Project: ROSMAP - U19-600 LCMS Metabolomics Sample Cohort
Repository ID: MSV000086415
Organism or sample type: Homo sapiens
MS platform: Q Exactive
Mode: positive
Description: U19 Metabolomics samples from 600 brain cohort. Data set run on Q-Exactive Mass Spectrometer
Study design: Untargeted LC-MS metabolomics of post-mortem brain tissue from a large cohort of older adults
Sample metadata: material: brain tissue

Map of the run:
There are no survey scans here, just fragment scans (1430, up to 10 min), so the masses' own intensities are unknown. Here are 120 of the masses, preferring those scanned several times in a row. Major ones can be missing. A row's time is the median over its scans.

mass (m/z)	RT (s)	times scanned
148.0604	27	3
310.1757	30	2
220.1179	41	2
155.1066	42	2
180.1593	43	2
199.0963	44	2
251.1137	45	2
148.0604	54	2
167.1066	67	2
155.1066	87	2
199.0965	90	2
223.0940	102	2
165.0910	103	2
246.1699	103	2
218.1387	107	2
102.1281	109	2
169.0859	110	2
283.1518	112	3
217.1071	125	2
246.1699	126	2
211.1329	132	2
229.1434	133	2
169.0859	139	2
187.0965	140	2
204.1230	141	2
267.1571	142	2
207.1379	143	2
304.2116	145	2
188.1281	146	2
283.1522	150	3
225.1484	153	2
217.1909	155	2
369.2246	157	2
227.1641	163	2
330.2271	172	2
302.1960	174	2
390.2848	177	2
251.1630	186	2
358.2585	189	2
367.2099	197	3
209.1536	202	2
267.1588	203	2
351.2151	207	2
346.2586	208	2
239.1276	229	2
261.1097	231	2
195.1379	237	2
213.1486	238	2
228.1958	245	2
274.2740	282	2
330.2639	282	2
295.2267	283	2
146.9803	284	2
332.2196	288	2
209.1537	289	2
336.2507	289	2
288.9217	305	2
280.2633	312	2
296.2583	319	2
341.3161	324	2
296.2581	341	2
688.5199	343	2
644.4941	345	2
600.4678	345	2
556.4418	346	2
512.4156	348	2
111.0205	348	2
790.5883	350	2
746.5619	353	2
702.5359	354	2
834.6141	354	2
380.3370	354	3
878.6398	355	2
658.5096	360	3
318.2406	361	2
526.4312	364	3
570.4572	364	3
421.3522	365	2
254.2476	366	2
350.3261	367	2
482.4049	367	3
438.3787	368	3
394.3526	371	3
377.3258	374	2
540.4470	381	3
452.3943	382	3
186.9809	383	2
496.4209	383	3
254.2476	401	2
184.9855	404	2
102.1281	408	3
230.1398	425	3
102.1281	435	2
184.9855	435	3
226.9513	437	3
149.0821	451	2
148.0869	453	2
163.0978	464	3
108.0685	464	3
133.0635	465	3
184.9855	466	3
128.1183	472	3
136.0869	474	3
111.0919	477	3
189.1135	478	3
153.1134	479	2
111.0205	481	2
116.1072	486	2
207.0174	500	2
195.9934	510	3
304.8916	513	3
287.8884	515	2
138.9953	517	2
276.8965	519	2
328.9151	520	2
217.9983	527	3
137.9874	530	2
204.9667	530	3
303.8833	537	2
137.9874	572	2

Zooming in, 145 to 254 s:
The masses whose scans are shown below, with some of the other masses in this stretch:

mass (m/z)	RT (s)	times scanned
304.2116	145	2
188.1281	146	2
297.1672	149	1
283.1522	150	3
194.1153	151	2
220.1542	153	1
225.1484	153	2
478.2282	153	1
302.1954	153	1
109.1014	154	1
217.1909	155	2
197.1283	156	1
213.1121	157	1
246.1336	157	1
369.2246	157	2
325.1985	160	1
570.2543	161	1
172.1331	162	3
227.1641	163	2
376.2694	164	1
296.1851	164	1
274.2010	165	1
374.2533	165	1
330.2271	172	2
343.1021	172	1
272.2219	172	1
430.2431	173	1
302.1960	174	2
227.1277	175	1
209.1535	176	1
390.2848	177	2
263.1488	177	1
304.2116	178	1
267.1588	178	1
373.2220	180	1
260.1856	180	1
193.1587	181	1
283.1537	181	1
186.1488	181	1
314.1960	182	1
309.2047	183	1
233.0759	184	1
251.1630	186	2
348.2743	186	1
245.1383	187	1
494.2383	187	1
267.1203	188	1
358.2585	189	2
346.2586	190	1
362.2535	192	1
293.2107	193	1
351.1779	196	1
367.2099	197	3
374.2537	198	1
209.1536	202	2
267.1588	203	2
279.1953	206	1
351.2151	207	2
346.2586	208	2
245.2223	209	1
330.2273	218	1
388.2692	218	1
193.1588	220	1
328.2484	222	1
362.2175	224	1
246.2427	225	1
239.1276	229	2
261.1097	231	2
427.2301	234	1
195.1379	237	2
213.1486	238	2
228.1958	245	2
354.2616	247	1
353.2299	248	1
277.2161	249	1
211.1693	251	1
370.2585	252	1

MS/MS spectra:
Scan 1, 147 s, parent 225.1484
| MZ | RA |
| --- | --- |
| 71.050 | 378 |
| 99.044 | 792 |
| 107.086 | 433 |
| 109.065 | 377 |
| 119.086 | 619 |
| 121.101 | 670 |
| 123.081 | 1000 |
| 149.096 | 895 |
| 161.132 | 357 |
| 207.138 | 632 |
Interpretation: Composition C13H21O3+; not identified further.

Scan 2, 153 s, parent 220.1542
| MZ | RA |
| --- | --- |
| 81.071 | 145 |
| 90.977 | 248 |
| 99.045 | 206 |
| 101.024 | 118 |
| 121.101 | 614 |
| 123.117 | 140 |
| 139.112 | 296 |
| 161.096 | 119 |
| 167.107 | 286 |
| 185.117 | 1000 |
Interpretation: Peaks explained: 185.117 C10H17O3+, 121.101 C9H13+. Likely formula C10H18O4 ([M+NH4]+, ion C10H22NO4+).

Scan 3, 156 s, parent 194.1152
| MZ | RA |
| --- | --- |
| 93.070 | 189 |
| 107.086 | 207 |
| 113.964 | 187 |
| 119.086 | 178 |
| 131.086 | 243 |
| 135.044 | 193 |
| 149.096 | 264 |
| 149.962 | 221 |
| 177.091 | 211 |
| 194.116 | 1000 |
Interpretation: Not annotated.

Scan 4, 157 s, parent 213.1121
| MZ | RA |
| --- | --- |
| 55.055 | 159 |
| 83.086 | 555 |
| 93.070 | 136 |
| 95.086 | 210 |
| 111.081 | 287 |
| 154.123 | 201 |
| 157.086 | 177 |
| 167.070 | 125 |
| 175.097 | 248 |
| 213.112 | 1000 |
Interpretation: Likely formula C11H16O4 ([M+H]+, ion C11H17O4+).

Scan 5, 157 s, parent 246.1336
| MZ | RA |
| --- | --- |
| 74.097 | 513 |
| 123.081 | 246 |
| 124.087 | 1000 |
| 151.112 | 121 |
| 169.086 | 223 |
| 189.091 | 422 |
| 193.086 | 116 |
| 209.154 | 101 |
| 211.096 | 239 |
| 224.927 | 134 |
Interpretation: Assigned ions: 211.096 C11H15O4+, 123.081 C8H11O+. Best ion formula, uncertain: C11H20NO5+.

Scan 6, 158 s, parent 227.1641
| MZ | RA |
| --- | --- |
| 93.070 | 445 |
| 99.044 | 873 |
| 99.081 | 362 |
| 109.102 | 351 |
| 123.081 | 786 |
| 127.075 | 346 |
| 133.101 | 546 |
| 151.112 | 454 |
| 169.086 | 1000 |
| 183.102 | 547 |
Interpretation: Fragments: 169.086 C9H13O3+, 123.081 C8H11O+, 99.044 C5H7O2+. Composition C13H23O3+; not identified further.

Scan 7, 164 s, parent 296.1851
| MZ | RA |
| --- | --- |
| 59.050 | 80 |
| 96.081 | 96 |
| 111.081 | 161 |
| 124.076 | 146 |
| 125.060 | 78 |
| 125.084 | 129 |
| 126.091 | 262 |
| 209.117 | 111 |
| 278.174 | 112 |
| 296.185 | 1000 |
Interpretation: Assigned ions: 126.091 C7H12NO+, 111.081 C7H11O+. Composition C16H26NO4+; not identified further.

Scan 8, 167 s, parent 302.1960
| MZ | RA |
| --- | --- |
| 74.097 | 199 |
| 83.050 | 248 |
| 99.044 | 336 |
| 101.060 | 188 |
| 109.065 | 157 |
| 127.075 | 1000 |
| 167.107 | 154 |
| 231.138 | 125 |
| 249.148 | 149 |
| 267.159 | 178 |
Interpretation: Likely formula C15H24O5 ([M+NH4]+, ion C15H28NO5+).
Structure candidates for C15H24O5 [M+NH4]+, most likely first:
  14-hydroxypentadecane-2,5,8,11-tetrone, CC(=O)CCC(=O)CCC(=O)CCC(=O)CCC(C)O 0.15
  something else 0.85

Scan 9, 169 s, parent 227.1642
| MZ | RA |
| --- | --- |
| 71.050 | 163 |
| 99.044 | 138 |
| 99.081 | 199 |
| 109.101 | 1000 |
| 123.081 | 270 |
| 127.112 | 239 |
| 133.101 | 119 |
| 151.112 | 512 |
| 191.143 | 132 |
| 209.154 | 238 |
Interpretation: Composition C13H23O3+; not identified further.

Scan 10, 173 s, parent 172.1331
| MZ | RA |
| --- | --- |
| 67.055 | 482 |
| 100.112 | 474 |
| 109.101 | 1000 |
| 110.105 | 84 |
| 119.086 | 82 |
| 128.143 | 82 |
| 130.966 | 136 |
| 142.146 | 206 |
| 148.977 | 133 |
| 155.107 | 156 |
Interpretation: Peaks explained: 109.101 C8H13+, 67.055 C5H7+. Composition C9H18NO2+; not identified further.

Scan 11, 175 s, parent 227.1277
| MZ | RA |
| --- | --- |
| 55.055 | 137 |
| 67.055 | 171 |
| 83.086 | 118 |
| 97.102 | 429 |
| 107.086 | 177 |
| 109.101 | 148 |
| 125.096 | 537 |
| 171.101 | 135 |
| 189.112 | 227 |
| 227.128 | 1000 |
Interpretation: Composition C12H19O4+; not identified further. Possibly formed in the source.

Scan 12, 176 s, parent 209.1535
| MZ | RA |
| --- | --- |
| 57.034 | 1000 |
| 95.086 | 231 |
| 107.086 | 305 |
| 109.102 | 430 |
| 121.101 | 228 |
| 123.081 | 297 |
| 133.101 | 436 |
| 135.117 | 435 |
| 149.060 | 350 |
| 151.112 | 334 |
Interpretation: Composition C13H21O2+; not identified further.

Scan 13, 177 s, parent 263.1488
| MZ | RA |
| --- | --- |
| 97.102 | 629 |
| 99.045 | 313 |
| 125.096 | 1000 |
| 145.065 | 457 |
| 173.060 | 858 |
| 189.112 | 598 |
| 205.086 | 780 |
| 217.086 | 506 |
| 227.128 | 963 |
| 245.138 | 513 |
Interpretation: Tentatively the lipid MG 9:1;O2 (C12H22O6, [M+H]+).

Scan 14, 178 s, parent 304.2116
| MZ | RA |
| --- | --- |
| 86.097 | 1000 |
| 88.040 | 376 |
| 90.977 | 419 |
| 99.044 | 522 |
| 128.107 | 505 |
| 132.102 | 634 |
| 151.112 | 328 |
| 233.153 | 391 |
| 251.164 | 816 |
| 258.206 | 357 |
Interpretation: Likely formula C15H29NO5 ([M+H]+, ion C15H30NO5+). Class: Carboxylic acids and derivatives.

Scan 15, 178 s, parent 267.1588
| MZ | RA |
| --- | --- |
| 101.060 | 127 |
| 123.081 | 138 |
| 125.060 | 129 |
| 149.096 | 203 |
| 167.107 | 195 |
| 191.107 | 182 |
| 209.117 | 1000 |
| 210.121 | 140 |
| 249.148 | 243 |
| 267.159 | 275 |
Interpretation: Elutes with scan 8, and the two masses fit one molecule, C15H24O5, as [M+NH4]+ there and [M+H-H2O]+ here. So this ion is probably C15H23O4+.

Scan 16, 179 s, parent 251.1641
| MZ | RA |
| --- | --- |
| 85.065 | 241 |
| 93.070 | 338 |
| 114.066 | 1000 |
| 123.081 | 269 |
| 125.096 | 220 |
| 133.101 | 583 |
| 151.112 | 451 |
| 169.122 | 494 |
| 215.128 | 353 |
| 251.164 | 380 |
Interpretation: Composition C15H23O3+; not identified further.

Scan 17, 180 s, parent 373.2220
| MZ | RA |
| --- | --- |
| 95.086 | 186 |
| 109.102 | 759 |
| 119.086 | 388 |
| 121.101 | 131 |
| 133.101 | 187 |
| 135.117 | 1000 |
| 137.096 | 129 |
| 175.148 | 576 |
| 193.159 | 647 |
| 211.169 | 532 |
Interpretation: Fragment formulas: 193.159 C13H21O+, 135.117 C10H15+, 109.102 C8H13+. Likely formula C19H32O7 ([M+H]+, ion C19H33O7+). Class: Fatty Acyls.
Structure candidates for C19H32O7 [M+H]+, most likely first:
  CC1=CC(=O)CC(C)(C)C1CCC(C)OC1OC(CO)C(O)C(O)C1O 0.12
  something else 0.88

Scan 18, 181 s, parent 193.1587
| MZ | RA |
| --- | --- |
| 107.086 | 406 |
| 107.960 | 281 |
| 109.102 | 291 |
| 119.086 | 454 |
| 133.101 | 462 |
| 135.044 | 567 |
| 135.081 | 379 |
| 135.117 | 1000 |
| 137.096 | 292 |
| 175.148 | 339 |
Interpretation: Assigned ions: 135.117 C10H15+, 133.101 C10H13+, 119.086 C9H11+. Likely formula C13H20O ([M+H]+, ion C13H21O+).
Structure candidates for C13H20O [M+H]+, most likely first:
  Ionone, CC(=O)C=CC1C(C)=CCCC1(C)C 0.09
  1-(3-methyl-6-prop-1-en-2-ylcyclohex-2-en-1-yl)propan-2-one, C=C(C)C1CCC(C)=CC1CC(C)=O 0.05
  pseudoionone, CC(=O)C=CC=C(C)CCC=C(C)C 0.04
  something else 0.82

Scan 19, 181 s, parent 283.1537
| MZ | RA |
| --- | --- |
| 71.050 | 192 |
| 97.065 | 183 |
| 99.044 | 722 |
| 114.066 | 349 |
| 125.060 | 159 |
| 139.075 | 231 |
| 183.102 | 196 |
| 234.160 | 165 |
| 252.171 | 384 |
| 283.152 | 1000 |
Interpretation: Fragments with one fitting formula: 125.060 C7H9O2+, 114.066 C4H8N3O+, 99.044 C5H7O2+, 97.065 C6H9O+.

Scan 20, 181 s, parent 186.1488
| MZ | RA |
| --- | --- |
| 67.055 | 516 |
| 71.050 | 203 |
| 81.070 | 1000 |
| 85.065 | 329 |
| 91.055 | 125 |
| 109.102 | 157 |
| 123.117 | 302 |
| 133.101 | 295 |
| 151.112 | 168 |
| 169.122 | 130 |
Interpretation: Likely formula C10H16O2 ([M+NH4]+, ion C10H20NO2+).

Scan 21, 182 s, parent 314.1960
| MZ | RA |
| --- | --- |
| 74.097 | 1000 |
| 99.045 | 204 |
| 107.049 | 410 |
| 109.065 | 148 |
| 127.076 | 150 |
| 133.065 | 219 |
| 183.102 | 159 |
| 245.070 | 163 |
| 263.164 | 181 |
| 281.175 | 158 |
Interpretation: Best ion formula, uncertain: C16H28NO5+.

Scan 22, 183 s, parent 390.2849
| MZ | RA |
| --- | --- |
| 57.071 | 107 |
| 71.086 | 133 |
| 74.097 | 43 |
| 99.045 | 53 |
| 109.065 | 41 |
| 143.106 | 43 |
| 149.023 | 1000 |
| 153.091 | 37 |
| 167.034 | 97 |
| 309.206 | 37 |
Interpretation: Composition C20H40NO6+; not identified further. This scan alone may not settle the call.

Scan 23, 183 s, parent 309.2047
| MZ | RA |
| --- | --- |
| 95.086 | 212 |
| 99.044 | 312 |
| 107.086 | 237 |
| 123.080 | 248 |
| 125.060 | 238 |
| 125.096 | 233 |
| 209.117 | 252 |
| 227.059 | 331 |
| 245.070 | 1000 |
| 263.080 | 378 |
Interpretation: Fragments with one fitting formula: 125.096 C8H13O+, 125.060 C7H9O2+, 123.080 C8H11O+, 107.086 C8H11+, 99.044 C5H7O2+.

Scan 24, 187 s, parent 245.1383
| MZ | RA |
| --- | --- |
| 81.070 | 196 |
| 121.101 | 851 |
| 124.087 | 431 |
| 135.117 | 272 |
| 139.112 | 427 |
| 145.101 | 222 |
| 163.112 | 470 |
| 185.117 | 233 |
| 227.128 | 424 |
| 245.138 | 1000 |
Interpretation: Likely formula C12H20O5 ([M+H]+, ion C12H21O5+).
Structure candidates for C12H20O5 [M+H]+, most likely first:
  Pandangolide 1a, CC1CCCCCC(O)C(=O)C(O)CC(=O)O1 0.09
  6-[5-(carboxymethyl)oxolan-2-yl]hexanoic acid, O=C(O)CCCCCC1CCC(CC(=O)O)O1 0.05
  O=C(O)CCCCCCCC1OC(=O)CC1O 0.03
  something else 0.83

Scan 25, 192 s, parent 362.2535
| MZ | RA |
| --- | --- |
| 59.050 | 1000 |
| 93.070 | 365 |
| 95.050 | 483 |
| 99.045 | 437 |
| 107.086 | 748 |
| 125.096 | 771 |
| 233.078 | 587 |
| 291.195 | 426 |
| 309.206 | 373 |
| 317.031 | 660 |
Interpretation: Likely formula C18H32O6 ([M+NH4]+, ion C18H36NO6+).
Structure candidates for C18H32O6 [M+NH4]+, most likely first:
  delta14-10-PhytoF, CCC(O)C=CC1OC(C(O)CCCCCCCC(=O)O)CC1O 0.06
  delta14-9-PhytoF, CCC(O)C=CC(O)C1CC(O)C(CCCCCCCC(=O)O)O1 0.05
  FA 18:2+4O, CCC(O)C1CC(O)C(C=CC(O)CCCCCCCC(=O)O)O1 0.04
  something else 0.85

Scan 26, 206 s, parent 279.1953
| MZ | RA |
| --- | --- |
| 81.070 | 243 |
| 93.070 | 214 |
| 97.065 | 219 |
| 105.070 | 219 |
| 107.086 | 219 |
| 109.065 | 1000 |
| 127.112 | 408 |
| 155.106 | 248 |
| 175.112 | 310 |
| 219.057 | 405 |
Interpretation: Composition C17H27O3+; not identified further.

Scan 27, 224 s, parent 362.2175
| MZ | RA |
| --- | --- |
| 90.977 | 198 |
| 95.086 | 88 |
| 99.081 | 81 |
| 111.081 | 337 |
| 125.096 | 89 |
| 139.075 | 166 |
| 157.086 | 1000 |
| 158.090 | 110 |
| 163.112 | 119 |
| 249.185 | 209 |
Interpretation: Likely formula C17H28O7 ([M+NH4]+, ion C17H32NO7+).
Structure candidates for C17H28O7 [M+NH4]+, most likely first:
  Monic acid A, CC(=CC(=O)O)CC1OCC(CC2OC2C(C)C(C)O)C(O)C1O 0.28
  something else 0.72

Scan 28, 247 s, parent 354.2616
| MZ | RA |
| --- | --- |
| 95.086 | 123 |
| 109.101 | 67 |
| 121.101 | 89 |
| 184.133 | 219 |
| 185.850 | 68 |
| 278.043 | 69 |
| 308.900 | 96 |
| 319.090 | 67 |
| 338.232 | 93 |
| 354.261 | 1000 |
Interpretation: Composition C18H37NNaO4+; not identified further. This ion alone may not settle the call.

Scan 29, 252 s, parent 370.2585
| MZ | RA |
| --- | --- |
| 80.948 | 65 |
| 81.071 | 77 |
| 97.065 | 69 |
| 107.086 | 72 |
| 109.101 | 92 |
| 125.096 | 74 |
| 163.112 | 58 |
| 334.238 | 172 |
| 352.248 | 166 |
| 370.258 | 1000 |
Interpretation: Composition C20H36NO5+; not identified further.

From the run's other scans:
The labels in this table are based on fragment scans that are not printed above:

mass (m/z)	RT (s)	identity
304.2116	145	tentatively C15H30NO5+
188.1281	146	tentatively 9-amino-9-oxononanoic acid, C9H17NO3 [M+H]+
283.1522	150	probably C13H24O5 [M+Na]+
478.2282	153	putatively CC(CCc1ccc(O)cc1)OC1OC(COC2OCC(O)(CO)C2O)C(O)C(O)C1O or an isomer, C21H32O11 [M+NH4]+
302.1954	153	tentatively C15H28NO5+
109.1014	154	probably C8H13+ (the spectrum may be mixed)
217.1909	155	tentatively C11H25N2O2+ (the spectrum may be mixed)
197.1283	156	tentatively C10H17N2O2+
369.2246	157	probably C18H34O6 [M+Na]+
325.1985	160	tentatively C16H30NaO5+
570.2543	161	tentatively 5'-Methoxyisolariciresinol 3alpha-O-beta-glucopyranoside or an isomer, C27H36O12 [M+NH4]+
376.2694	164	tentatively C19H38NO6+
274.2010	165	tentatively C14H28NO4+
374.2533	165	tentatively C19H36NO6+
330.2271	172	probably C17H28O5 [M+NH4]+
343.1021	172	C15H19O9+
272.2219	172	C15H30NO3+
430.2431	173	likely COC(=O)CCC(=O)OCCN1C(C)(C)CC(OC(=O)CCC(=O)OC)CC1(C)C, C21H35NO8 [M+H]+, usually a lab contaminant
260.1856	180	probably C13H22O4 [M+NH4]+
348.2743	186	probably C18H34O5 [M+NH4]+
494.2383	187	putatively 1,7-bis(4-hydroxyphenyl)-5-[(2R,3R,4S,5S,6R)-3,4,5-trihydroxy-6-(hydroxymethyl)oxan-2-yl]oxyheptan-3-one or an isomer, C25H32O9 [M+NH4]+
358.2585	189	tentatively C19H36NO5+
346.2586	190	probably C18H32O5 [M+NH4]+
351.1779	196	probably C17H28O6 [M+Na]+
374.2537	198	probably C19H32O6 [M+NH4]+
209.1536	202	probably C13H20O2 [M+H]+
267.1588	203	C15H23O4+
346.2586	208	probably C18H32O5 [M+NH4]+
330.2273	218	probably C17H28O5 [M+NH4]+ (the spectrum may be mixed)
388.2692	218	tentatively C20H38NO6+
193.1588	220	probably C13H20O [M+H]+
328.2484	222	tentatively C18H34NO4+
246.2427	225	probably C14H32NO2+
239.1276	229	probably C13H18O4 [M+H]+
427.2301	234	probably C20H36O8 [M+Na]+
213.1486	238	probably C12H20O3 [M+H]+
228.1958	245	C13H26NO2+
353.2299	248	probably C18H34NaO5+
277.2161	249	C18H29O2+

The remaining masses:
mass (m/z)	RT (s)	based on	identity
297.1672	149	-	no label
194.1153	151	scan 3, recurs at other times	no label (perhaps background, or a peak's tail)
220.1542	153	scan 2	probably C10H18O4 [M+NH4]+
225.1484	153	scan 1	C13H21O3+
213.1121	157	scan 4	probably C11H16O4 [M+H]+
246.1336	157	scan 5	tentatively C11H20NO5+
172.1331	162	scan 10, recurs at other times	C9H18NO2+ (perhaps background, or a peak's tail)
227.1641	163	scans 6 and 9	C13H23O3+
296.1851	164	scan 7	C16H26NO4+
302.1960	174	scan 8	probably C15H24O5 [M+NH4]+
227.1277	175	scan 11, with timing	probably [M+H-2H2O]+ of the molecule that gives 263.1488 (tentatively MG 9:1;O2)
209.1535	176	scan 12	C13H21O2+
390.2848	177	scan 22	probably C20H40NO6+
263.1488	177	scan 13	tentatively MG 9:1;O2, C12H22O6 [M+H]+
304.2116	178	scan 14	probably C15H29NO5 [M+H]+
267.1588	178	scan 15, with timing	probably [M+H-H2O]+ of the molecule that gives 302.1960 (C15H24O5)
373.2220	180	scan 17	probably C19H32O7 [M+H]+
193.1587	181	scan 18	probably C13H20O [M+H]+
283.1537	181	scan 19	no label
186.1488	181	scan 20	probably C10H16O2 [M+NH4]+
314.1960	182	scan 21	tentatively C16H28NO5+
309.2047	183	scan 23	no label
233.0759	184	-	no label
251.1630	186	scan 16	C15H23O3+
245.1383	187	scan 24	probably C12H20O5 [M+H]+
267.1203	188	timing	probably [M+Na]+ of the molecule that gives 245.1383 (C12H20O5)
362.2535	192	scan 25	probably C18H32O6 [M+NH4]+
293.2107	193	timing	probably [M+H-2H2O]+ of the molecule that gives 346.2586 (C18H32O5)
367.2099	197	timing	probably [M+Na]+ of the molecule that gives 362.2535 (C18H32O6)
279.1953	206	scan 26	C17H27O3+
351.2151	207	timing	probably [M+Na]+ of the molecule that gives 346.2586 (C18H32O5)
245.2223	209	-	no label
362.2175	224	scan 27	probably C17H28O7 [M+NH4]+
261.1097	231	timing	probably [M+Na]+ of the molecule that gives 239.1276 (C13H18O4)
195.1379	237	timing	probably [M+H-H2O]+ of the molecule that gives 213.1486 (C12H20O3)
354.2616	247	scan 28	probably C18H37NNaO4+
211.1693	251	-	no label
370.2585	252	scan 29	C20H36NO5+

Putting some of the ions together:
- At 174 s, 2 masses probably come from one molecule, C15H24O5: 302.1960 [M+NH4]+ and 267.1588 [M+H-H2O]+.
- At 177 s, 2 masses probably come from one molecule, tentatively MG 9:1;O2 (C12H22O6): 263.1488 [M+H]+ and 227.1277 [M+H-2H2O]+.
- At 187 s, 2 masses probably come from one molecule, C12H20O5: 245.1383 [M+H]+ and 267.1203 [M+Na]+.
- At 190 s, 2 masses probably come from one molecule, C18H32O5: 346.2586 [M+NH4]+ and 293.2107 [M+H-2H2O]+.
- At 192 s, 2 masses probably come from one molecule, C18H32O6: 362.2535 [M+NH4]+ and 367.2099 [M+Na]+.
- At 208 s, 2 masses probably come from one molecule, C18H32O5: 346.2586 [M+NH4]+ and 351.2151 [M+Na]+.
- At 229 s, 2 masses probably come from one molecule, C13H18O4: 239.1276 [M+H]+ and 261.1097 [M+Na]+.
- At 238 s, 2 masses probably come from one molecule, C12H20O3: 213.1486 [M+H]+ and 195.1379 [M+H-H2O]+.